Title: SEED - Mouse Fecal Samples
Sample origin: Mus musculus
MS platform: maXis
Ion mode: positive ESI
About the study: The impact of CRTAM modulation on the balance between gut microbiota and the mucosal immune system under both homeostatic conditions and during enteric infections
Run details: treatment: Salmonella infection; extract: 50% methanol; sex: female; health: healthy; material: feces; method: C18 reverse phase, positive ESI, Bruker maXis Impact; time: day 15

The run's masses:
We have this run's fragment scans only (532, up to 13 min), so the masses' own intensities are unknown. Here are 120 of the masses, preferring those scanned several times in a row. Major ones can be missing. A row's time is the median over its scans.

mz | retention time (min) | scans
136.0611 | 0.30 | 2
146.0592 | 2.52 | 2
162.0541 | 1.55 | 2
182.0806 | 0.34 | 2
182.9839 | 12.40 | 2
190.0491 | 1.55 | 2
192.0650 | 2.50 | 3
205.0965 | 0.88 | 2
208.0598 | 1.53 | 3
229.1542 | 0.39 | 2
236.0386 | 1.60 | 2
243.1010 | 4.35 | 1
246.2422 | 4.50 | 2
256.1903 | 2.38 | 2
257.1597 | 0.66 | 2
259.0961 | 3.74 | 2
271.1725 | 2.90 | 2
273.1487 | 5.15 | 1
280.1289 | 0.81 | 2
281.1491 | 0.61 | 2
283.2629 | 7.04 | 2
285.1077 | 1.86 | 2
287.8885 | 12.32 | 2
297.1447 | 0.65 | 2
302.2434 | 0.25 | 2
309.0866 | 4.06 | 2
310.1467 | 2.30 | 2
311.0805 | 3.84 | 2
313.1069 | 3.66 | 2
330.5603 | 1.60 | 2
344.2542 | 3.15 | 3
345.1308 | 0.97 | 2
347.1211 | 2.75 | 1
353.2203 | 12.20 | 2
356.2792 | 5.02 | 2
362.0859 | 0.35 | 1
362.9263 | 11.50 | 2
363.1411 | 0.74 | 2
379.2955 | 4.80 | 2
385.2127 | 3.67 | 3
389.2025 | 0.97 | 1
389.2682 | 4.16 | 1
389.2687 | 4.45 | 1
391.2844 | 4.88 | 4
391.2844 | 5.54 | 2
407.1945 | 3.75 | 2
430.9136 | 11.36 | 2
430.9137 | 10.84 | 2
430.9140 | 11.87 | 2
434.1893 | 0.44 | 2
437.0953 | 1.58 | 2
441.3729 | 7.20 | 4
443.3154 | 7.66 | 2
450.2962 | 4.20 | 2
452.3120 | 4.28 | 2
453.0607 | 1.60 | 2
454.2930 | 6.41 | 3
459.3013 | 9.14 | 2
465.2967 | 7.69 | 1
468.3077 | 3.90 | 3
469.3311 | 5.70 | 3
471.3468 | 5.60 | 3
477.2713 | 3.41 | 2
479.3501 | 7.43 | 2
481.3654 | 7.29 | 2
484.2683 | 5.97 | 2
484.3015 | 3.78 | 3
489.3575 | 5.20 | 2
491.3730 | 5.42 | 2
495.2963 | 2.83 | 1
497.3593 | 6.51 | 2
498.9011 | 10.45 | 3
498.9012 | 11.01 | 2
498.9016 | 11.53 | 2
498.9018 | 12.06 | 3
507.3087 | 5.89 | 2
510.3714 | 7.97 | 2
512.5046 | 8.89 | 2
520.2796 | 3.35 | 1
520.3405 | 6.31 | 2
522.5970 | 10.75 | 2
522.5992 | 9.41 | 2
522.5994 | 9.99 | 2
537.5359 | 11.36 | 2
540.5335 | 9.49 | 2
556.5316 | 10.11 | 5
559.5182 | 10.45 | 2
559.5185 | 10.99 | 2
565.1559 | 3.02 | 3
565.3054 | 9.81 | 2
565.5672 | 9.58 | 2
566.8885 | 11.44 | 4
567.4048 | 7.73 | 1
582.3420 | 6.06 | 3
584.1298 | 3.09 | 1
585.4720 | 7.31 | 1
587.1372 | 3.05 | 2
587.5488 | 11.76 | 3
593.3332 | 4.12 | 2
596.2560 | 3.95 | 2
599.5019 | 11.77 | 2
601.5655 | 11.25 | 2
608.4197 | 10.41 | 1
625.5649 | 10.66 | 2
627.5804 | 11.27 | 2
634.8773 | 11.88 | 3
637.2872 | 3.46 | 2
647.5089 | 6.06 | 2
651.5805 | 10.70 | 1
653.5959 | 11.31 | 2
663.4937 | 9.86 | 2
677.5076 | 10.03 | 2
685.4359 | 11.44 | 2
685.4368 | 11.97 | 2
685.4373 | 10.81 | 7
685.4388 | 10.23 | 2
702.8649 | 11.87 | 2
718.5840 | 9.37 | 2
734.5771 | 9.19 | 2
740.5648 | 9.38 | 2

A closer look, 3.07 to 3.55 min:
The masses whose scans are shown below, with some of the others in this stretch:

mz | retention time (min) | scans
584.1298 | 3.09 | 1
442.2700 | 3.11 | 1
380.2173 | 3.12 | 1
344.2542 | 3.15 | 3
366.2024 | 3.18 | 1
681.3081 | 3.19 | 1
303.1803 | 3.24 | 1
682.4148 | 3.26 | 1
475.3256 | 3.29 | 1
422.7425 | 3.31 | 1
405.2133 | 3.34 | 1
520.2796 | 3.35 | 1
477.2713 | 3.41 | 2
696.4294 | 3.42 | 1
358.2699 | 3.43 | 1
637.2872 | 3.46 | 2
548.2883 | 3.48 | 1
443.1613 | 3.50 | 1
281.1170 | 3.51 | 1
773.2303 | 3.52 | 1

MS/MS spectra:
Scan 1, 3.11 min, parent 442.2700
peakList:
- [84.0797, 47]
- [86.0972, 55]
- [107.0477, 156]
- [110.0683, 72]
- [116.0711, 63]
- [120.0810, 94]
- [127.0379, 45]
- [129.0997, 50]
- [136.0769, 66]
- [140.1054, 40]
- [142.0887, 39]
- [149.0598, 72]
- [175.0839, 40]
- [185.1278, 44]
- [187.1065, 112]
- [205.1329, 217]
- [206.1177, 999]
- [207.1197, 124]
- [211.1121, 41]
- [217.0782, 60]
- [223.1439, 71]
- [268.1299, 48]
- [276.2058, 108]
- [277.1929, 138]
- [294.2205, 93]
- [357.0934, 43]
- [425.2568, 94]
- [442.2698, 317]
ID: Likely formula C25H35N3O4 ([M+H]+, ion C25H36N3O4+). Estimated probability 0.80. Class: Phenols.
Candidates for C25H35N3O4 [M+H]+, with the chance of each:
NCCCCN(CCCNC(=O)CCc1ccc(O)cc1)C(=O)CCc1ccc(O)cc1 (in silico), p=0.13
O=C(CCc1ccc(O)cc1)NCCCCNCCCNC(=O)CCc1ccc(O)cc1 (in silico), p=0.05
not listed, p=0.82
Assigned peaks:
442.2698 = precursor
294.2205 = C21H28N+
277.1929 = C21H25+
276.2058 = C16H26N3O+
223.1439 = C12H19N2O2+
206.1177 = C12H16NO2+
205.1329 = C12H17N2O+
187.1065 = C8H15N2O3+
185.1278 = C9H17N2O2+
149.0598 = C9H9O2+
127.0379 = C6H7O3+
120.0810 = C8H10N+
84.0797 = C5H10N+

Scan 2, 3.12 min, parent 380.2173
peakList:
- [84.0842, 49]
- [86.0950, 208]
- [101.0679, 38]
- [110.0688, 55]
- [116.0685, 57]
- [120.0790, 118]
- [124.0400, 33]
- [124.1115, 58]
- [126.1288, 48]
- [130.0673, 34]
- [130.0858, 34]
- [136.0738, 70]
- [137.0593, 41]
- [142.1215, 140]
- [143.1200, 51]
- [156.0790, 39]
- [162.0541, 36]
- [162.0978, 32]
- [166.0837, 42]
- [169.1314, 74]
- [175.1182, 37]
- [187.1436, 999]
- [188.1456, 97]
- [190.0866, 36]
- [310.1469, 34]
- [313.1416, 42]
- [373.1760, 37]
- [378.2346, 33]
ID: Likely formula C19H29N3O5 ([M+H]+, ion C19H30N3O5+). Estimated probability 0.92. Class: Polypeptides. A better scan would help confirm this.
Candidates for C19H29N3O5 [M+H]+, with the chance of each:
Thr-Leu-Phe, CC(C)CC(NC(=O)C(N)C(C)O)C(=O)NC(Cc1ccccc1)C(=O)O, p=0.06
Thr-Ile-Phe, CCC(C)C(NC(=O)C(N)C(C)O)C(=O)NC(Cc1ccccc1)C(=O)O, p=0.04
not listed, p=0.90
Assigned peaks:
187.1436 = C9H19N2O2+
142.1215 = C8H16NO+
137.0593 = C8H9O2+
124.1115 = C8H14N+

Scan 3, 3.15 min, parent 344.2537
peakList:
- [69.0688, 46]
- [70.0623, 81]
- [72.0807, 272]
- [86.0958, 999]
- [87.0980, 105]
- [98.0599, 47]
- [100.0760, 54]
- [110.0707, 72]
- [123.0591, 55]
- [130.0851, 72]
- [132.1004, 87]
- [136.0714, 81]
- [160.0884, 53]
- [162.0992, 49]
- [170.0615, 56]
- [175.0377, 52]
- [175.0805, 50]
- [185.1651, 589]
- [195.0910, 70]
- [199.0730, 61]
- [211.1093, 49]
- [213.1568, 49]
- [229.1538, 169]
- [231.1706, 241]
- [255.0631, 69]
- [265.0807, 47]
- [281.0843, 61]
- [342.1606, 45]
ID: Likely formula C17H33N3O4 ([M+H]+, ion C17H34N3O4+). Estimated probability 0.73.
Candidates for C17H33N3O4 [M+H]+, with the chance of each:
Leu-Val-Ile, CCC(C)C(NC(=O)C(NC(=O)C(N)CC(C)C)C(C)C)C(=O)O, p=0.13
Ile-Val-Ile, CCC(C)C(N)C(=O)NC(C(=O)NC(C(=O)O)C(C)CC)C(C)C, p=0.06
Val-Ile-Ile, CCC(C)C(NC(=O)C(NC(=O)C(N)C(C)C)C(C)CC)C(=O)O, p=0.06
not listed, p=0.75
Assigned peaks:
231.1706 = C14H21N3+•
229.1538 = C11H21N2O3+
175.0377 = C10H7O3+
136.0714 = C3H10N3O3+
132.1004 = C6H14NO2+
130.0851 = C6H12NO2+
110.0707 = C5H8N3+
100.0760 = C5H10NO+
98.0599 = C5H8NO+
86.0958 = C5H12N+
72.0807 = C4H10N+
69.0688 = C5H9+

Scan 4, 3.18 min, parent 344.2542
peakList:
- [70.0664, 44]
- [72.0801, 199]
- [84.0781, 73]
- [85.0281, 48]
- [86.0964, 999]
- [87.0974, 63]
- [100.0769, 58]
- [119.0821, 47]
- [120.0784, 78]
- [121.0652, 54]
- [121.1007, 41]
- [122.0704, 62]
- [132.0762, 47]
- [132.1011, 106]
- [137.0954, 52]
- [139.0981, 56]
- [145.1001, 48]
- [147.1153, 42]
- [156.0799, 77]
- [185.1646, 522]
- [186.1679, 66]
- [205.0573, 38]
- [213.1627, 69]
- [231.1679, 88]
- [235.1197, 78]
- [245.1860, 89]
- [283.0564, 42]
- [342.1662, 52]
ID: Likely formula C17H33N3O4 ([M+H]+, ion C17H34N3O4+). Estimated probability 0.94. Class: Polypeptides.
Candidates for C17H33N3O4 [M+H]+, with the chance of each:
Val-Ile-Ile, CCC(C)C(NC(=O)C(NC(=O)C(N)C(C)C)C(C)CC)C(=O)O, p=0.06
Val-Ile-Leu, CCC(C)C(NC(=O)C(N)C(C)C)C(=O)NC(CC(C)C)C(=O)O, p=0.04
Val-Leu-Ile, CCC(C)C(NC(=O)C(CC(C)C)NC(=O)C(N)C(C)C)C(=O)O, p=0.03
not listed, p=0.87
Assigned peaks:
245.1860 = C12H25N2O3+
213.1627 = C16H21+
185.1646 = C10H21N2O+
156.0799 = C11H10N+
147.1153 = C11H15+
145.1001 = C11H13+
137.0954 = C9H13O+
132.1011 = C6H14NO2+
132.0762 = C4H10N3O2+
122.0704 = C6H8N3+
121.1007 = C9H13+
86.0964 = C5H12N+
85.0281 = C4H5O2+
72.0801 = C4H10N+

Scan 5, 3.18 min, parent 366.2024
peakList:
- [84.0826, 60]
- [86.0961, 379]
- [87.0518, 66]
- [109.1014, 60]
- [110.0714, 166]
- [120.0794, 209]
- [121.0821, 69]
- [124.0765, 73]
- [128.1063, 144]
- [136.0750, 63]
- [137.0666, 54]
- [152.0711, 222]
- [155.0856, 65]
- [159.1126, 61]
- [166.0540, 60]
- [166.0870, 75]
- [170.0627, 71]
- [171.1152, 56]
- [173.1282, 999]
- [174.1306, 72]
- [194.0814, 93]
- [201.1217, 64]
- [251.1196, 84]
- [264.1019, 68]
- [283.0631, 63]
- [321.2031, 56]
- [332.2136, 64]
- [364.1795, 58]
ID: Tentatively Ser-Leu-Phe, CC(C)CC(NC(=O)C(N)CO)C(=O)NC(Cc1ccccc1)C(=O)O or a related isomer (C18H27N3O5, [M+H]+). Estimated probability 0.50.
Candidates for C18H27N3O5 [M+H]+, with the chance of each:
Ser-Leu-Phe, CC(C)CC(NC(=O)C(N)CO)C(=O)NC(Cc1ccccc1)C(=O)O, p=0.23
Leu-Ser-Phe, CC(C)CC(N)C(=O)NC(CO)C(=O)NC(Cc1ccccc1)C(=O)O, p=0.20
Ser-Ile-Phe, CCC(C)C(NC(=O)C(N)CO)C(=O)NC(Cc1ccccc1)C(=O)O, p=0.09
CC(C)CC(NC(=O)C(O)CN)C(=O)NC(Cc1ccccc1)C(=O)O, p=0.07
not listed, p=0.41
Assigned peaks:
201.1217 = C9H17N2O3+
173.1282 = C8H17N2O2+
171.1152 = C13H15+
159.1126 = C7H15N2O2+
155.0856 = C12H11+
136.0750 = C8H10NO+
128.1063 = C7H14NO+
120.0794 = C8H10N+
110.0714 = C5H8N3+
109.1014 = C8H13+
86.0961 = C5H12N+

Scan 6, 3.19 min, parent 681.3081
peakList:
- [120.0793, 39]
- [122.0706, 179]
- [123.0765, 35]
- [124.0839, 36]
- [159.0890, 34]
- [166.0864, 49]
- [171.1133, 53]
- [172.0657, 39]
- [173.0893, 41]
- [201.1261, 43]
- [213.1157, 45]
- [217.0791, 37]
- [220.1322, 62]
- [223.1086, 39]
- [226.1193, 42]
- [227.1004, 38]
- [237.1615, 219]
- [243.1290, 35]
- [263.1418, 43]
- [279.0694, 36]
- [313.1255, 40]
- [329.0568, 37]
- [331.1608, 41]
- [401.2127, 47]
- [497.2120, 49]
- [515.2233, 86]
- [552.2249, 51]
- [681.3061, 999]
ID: By mass alone: 166.0864 C9H12NO2+, 122.0706 C6H8N3+, 120.0793 C8H10N+. Often a marker: 120.0793 (phenylalanine immonium); isomers are possible.

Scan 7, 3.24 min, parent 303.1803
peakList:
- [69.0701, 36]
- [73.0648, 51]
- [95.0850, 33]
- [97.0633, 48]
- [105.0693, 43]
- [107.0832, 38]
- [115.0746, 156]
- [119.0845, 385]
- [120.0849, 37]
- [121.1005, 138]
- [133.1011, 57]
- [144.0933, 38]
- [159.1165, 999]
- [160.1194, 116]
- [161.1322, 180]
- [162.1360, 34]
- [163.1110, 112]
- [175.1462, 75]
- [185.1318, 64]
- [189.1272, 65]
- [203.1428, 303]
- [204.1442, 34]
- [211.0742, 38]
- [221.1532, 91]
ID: Likely formula C15H26O6 ([M+H]+, ion C15H27O6+). Estimated probability 0.70.
Assigned peaks:
221.1532 = C14H21O2+
203.1428 = C14H19O+
189.1272 = C13H17O+
185.1318 = C14H17+
163.1110 = C11H15O+
161.1322 = C12H17+
159.1165 = C12H15+
133.1011 = C10H13+
121.1005 = C9H13+
119.0845 = C9H11+
115.0746 = C6H11O2+
105.0693 = C8H9+
73.0648 = C4H9O+

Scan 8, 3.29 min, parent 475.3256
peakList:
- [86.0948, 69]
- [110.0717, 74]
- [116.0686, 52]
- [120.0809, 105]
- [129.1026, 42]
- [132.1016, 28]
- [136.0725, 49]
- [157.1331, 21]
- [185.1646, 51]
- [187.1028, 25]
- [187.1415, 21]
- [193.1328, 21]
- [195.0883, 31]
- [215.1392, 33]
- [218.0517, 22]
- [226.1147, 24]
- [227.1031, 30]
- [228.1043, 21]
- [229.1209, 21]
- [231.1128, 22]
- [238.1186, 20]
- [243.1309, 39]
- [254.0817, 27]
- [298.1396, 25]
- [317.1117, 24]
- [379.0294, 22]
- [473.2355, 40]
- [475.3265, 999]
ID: By mass alone: 157.1331 C8H17N2O+, 132.1016 C6H14NO2+, 120.0809 C8H10N+. Often a marker: 120.0809 (phenylalanine immonium); isomers are possible.

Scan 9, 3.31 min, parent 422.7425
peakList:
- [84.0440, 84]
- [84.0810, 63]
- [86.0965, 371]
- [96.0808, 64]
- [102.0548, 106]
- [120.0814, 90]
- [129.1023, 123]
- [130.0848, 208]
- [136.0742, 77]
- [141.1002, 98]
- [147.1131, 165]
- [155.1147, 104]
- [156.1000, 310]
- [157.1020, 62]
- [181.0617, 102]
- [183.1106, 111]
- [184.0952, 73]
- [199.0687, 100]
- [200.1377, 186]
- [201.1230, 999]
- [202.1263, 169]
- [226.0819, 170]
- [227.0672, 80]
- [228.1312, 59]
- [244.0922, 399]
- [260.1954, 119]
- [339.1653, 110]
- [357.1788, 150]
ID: By mass alone: 129.1023 C6H13N2O+, 102.0548 C4H8NO2+, 96.0808 C6H10N+, 86.0965 C5H12N+, 84.0810 C5H10N+, 84.0440 C4H6NO+. Often a marker: 86.0965 (leucine or isoleucine immonium); isomers are possible.

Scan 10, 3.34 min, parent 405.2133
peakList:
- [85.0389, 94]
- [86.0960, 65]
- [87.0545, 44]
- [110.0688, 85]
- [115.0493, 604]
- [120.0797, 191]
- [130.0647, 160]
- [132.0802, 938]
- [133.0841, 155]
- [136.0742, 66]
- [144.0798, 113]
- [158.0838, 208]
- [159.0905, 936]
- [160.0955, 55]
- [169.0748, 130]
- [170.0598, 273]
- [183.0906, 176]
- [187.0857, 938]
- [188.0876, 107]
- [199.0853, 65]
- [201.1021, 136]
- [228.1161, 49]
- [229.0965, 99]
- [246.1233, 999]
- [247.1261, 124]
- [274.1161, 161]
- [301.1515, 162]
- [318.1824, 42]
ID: Tentatively CCC(C)C(NC(=O)C(Cc1c[nH]c2ccccc12)NC(=O)C(N)CO)C(=O)O or a related isomer (C20H28N4O5, [M+H]+). Estimated probability 0.52. Class: Carboxylic acids and derivatives.
Candidates for C20H28N4O5 [M+H]+, with the chance of each:
CCC(C)C(NC(=O)C(Cc1c[nH]c2ccccc12)NC(=O)C(N)CO)C(=O)O, p=0.18
CC(C)CC(NC(=O)C(Cc1c[nH]c2ccccc12)NC(=O)C(N)CO)C(=O)O, p=0.10
not listed, p=0.72
Assigned peaks:
274.1161 = C14H16N3O3+
246.1233 = C13H16N3O2+
229.0965 = C13H13N2O2+
201.1021 = C12H13N2O+
199.0853 = C12H11N2O+
187.0857 = C11H11N2O+
183.0906 = C12H11N2+
170.0598 = C11H8NO+
169.0748 = C11H9N2+
159.0905 = C10H11N2+
158.0838 = C10H10N2+•
144.0798 = C10H10N+
136.0742 = C8H10NO+
132.0802 = C9H10N+
130.0647 = C9H8N+
120.0797 = C8H10N+
115.0493 = C4H7N2O2+
87.0545 = C3H7N2O+
86.0960 = C5H12N+
85.0389 = C3H5N2O+

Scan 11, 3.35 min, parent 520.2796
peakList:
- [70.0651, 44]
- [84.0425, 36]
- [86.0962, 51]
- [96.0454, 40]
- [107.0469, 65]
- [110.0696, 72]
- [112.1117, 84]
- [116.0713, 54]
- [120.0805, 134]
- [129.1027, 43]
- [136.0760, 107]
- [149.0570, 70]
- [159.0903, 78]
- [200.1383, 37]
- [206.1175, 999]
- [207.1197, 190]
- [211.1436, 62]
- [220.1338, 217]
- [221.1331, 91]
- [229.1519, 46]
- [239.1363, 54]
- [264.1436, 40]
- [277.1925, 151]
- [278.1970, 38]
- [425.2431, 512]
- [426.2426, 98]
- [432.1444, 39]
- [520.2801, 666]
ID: By mass alone: 159.0903 C10H11N2+, 120.0805 C8H10N+, 112.1117 C7H14N+, 86.0962 C5H12N+.

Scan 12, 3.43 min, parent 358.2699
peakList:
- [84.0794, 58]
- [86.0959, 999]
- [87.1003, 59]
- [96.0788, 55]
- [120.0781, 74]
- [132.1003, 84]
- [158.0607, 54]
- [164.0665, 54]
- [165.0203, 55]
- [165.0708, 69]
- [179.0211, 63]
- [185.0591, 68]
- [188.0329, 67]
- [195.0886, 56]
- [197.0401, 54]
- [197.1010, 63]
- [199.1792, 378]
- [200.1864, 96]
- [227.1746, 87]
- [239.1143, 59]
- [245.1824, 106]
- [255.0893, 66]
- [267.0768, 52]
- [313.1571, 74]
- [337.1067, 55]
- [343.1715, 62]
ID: Likely formula C18H35N3O4 ([M+H]+, ion C18H36N3O4+). Estimated probability 0.93.
Candidates for C18H35N3O4 [M+H]+, with the chance of each:
Leu-leu-leu, CC(C)CC(N)C(=O)NC(CC(C)C)C(=O)NC(CC(C)C)C(=O)O, p=0.15
Ile-Ile-Ile, CCC(C)C(N)C(=O)NC(C(=O)NC(C(=O)O)C(C)CC)C(C)CC, p=0.04
not listed, p=0.81
Assigned peaks:
227.1746 = C12H23N2O2+
199.1792 = C11H23N2O+
185.0591 = C12H9O2+
164.0665 = C4H10N3O4+
132.1003 = C6H14NO2+
86.0959 = C5H12N+
84.0794 = C5H10N+

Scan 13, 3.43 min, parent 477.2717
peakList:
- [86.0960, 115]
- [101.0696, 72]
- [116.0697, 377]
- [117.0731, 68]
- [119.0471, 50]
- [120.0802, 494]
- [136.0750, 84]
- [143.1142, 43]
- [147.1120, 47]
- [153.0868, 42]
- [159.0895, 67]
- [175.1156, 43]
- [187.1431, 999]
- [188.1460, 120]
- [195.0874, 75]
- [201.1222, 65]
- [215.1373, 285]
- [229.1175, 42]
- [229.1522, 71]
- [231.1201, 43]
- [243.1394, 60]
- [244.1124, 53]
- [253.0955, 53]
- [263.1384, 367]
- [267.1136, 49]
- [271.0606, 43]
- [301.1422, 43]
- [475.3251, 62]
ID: Likely formula C24H36N4O6 ([M+H]+, ion C24H37N4O6+). Estimated probability 0.91.
Candidates for C24H36N4O6 [M+H]+, with the chance of each:
CC(C)CC(NC(=O)C(N)C(C)O)C(=O)NC(Cc1ccccc1)C(=O)N1CCCC1C(=O)O (in silico), p=0.10
CCC(C)C(NC(=O)C(N)C(C)O)C(=O)NC(Cc1ccccc1)C(=O)N1CCCC1C(=O)O (in silico), p=0.08
not listed, p=0.82
Assigned peaks:
301.1422 = C18H21O4+
263.1384 = C14H19N2O3+
253.0955 = C15H13N2O2+
229.1175 = C10H17N2O4+
215.1373 = C10H19N2O3+
201.1222 = C9H17N2O3+
195.0874 = C8H11N4O2+
187.1431 = C9H19N2O2+
153.0868 = C4H13N2O4+
147.1120 = C6H15N2O2+
136.0750 = C8H10NO+
120.0802 = C8H10N+
116.0697 = C5H10NO2+
101.0696 = C4H9N2O+
86.0960 = C5H12N+

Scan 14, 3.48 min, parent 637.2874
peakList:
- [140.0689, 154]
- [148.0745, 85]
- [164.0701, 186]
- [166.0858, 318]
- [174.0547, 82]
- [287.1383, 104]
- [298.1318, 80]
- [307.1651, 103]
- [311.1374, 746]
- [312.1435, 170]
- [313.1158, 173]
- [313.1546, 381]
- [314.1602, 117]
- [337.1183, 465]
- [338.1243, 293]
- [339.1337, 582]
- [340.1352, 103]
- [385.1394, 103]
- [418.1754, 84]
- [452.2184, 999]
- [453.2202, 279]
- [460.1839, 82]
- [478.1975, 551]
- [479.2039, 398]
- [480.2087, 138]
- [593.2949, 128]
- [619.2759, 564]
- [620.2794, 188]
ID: Likely formula C33H40N4O9 ([M+H]+, ion C33H41N4O9+). Estimated probability 0.93.
Candidates for C33H40N4O9 [M+H]+, with the chance of each:
CC1=C(CCC(=O)O)C(=Cc2[nH]c(CC3NC(=O)C(C(O)CO)=C3C)c(C)c2CCC(=O)O)N=C1C=C1NC(=O)C(C)=C1CCO (in silico), p=0.06
Cc1c(C=O)[nH]c(Cc2[nH]c3c(c2C)C(=O)C(C(=O)O)C3c2[nH]c(CC3NC(=O)C(CO)C3C)c(C)c2CCC(=O)O)c1CCO (in silico), p=0.04
not listed, p=0.90
Assigned peaks:
619.2759 = C33H39N4O8+
593.2949 = C32H41N4O7+
479.2039 = C28H31O7+
460.1839 = C26H26N3O5+
418.1754 = C24H24N3O4+
385.1394 = C20H21N2O6+
339.1337 = C19H19N2O4+
338.1243 = C19H18N2O4+•
337.1183 = C19H17N2O4+
313.1546 = C18H21N2O3+
313.1158 = C17H17N2O4+
311.1374 = C18H19N2O3+
307.1651 = C16H23N2O4+
298.1318 = C20H16N3+
287.1383 = C16H19N2O3+
174.0547 = C10H8NO2+
166.0858 = C9H12NO2+
164.0701 = C9H10NO2+
148.0745 = C9H10NO+
140.0689 = C5H8N4O+•

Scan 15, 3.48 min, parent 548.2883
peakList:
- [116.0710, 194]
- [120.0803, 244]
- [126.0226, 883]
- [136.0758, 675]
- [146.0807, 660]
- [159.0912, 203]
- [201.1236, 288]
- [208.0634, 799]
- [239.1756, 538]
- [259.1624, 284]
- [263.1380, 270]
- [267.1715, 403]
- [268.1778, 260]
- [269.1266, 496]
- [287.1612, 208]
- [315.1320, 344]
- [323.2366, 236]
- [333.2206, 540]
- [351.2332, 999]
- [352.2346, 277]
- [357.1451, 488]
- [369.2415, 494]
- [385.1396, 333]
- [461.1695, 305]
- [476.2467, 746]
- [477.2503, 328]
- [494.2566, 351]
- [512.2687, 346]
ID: Likely formula C26H45NO9S ([M+H]+, ion C26H46NO9S+). Estimated probability 0.88. Class: Steroids and steroid derivatives.
Assigned peaks:
494.2566 = C26H40NO6S+
476.2467 = C26H38NO5S+
369.2415 = C24H33O3+
351.2332 = C21H35O2S+
333.2206 = C24H29O+
323.2366 = C23H31O+
287.1612 = C18H23O3+
208.0634 = C7H14NO4S+
146.0807 = C6H12NO3+
136.0758 = C8H10NO+
120.0803 = C8H10N+
116.0710 = C5H10NO2+

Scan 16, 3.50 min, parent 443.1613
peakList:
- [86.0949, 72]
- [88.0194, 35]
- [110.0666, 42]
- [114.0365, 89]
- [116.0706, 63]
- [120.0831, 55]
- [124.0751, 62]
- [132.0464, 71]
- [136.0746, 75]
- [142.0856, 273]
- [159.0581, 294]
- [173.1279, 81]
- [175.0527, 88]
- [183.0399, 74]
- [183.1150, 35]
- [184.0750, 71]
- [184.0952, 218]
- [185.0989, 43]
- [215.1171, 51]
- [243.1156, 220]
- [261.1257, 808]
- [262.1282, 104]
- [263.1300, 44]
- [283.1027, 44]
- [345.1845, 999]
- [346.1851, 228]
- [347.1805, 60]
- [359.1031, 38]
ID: Likely formula C16H31N2O8PS ([M+H]+, ion C16H32N2O8PS+). Estimated probability 0.88. Class: Carboxylic acids and derivatives.
Assigned peaks:
345.1845 = C16H29N2O4S+
261.1257 = C11H21N2O3S+
215.1171 = C13H15N2O+
184.0952 = C9H14NO3+
184.0750 = C12H10NO+
173.1279 = C8H17N2O2+
159.0581 = C6H11N2OS+
142.0856 = C7H12NO2+
136.0746 = C8H10NO+
132.0464 = C5H10NOS+
124.0751 = C7H10NO+
120.0831 = C5H14NS+
116.0706 = C5H10NO2+
114.0365 = C5H8NS+

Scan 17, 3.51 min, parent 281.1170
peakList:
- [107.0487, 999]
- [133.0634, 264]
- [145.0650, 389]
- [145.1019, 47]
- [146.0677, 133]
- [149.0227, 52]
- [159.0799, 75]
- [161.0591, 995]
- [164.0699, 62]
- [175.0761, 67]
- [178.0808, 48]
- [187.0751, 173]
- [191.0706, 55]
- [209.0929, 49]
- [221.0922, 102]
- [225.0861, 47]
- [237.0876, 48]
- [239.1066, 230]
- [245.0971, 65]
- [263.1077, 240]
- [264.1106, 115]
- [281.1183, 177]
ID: Ion formula C18H17O3+; adduct and structure open. Estimated probability 1.00.
Candidates, with the chance of each:
Enterolactone, O=C1OCC(Cc2cccc(O)c2)C1Cc1cccc(O)c1 as [M+H-H2O]+, p=0.24
O=CC(=Cc1ccc(O)cc1)CC=Cc1ccc(O)cc1 as [M+H]+, p=0.09
not listed, p=0.67
Assigned peaks:
281.1183 = precursor
239.1066 = C16H15O2+
187.0751 = C12H11O2+
161.0591 = C10H9O2+
159.0799 = C11H11O+
149.0227 = C8H5O3+
145.0650 = C10H9O+
133.0634 = C9H9O+
107.0487 = C7H7O+

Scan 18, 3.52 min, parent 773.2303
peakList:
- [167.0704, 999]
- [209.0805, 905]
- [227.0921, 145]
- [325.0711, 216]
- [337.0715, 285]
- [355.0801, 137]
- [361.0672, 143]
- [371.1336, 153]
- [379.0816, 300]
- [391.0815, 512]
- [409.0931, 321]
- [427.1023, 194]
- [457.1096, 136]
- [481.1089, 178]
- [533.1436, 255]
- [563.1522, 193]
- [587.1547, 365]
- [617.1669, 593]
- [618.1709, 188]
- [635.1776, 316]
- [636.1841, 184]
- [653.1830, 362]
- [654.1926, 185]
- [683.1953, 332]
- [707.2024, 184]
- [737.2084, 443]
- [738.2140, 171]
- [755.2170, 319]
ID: Mass differences fit H2O to 755.2170, 2 H2O to 737.2084.

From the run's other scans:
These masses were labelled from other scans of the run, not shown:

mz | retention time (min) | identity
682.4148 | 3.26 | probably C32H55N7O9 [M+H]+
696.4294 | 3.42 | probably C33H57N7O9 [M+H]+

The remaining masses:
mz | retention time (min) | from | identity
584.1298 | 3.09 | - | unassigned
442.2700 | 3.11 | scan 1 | probably C25H35N3O4 [M+H]+
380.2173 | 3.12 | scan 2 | probably C19H29N3O5 [M+H]+
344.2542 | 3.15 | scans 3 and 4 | probably C17H33N3O4 [M+H]+
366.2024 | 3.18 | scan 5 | tentatively Ser-Leu-Phe or an isomer, C18H27N3O5 [M+H]+
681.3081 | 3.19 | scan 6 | unassigned
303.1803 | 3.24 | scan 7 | probably C15H26O6 [M+H]+
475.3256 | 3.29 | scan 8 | unassigned
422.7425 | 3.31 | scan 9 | unassigned
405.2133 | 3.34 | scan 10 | tentatively CCC(C)C(NC(=O)C(Cc1c[nH]c2ccccc12)NC(=O)C(N)CO)C(=O)O or an isomer, C20H28N4O5 [M+H]+
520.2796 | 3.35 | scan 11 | unassigned
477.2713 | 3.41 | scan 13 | probably C24H36N4O6 [M+H]+
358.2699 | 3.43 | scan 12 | probably C18H35N3O4 [M+H]+
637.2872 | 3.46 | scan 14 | probably C33H40N4O9 [M+H]+
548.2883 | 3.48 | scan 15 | probably C26H45NO9S [M+H]+
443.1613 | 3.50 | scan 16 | probably C16H31N2O8PS [M+H]+
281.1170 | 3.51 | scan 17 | C18H17O3+
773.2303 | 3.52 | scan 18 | unassigned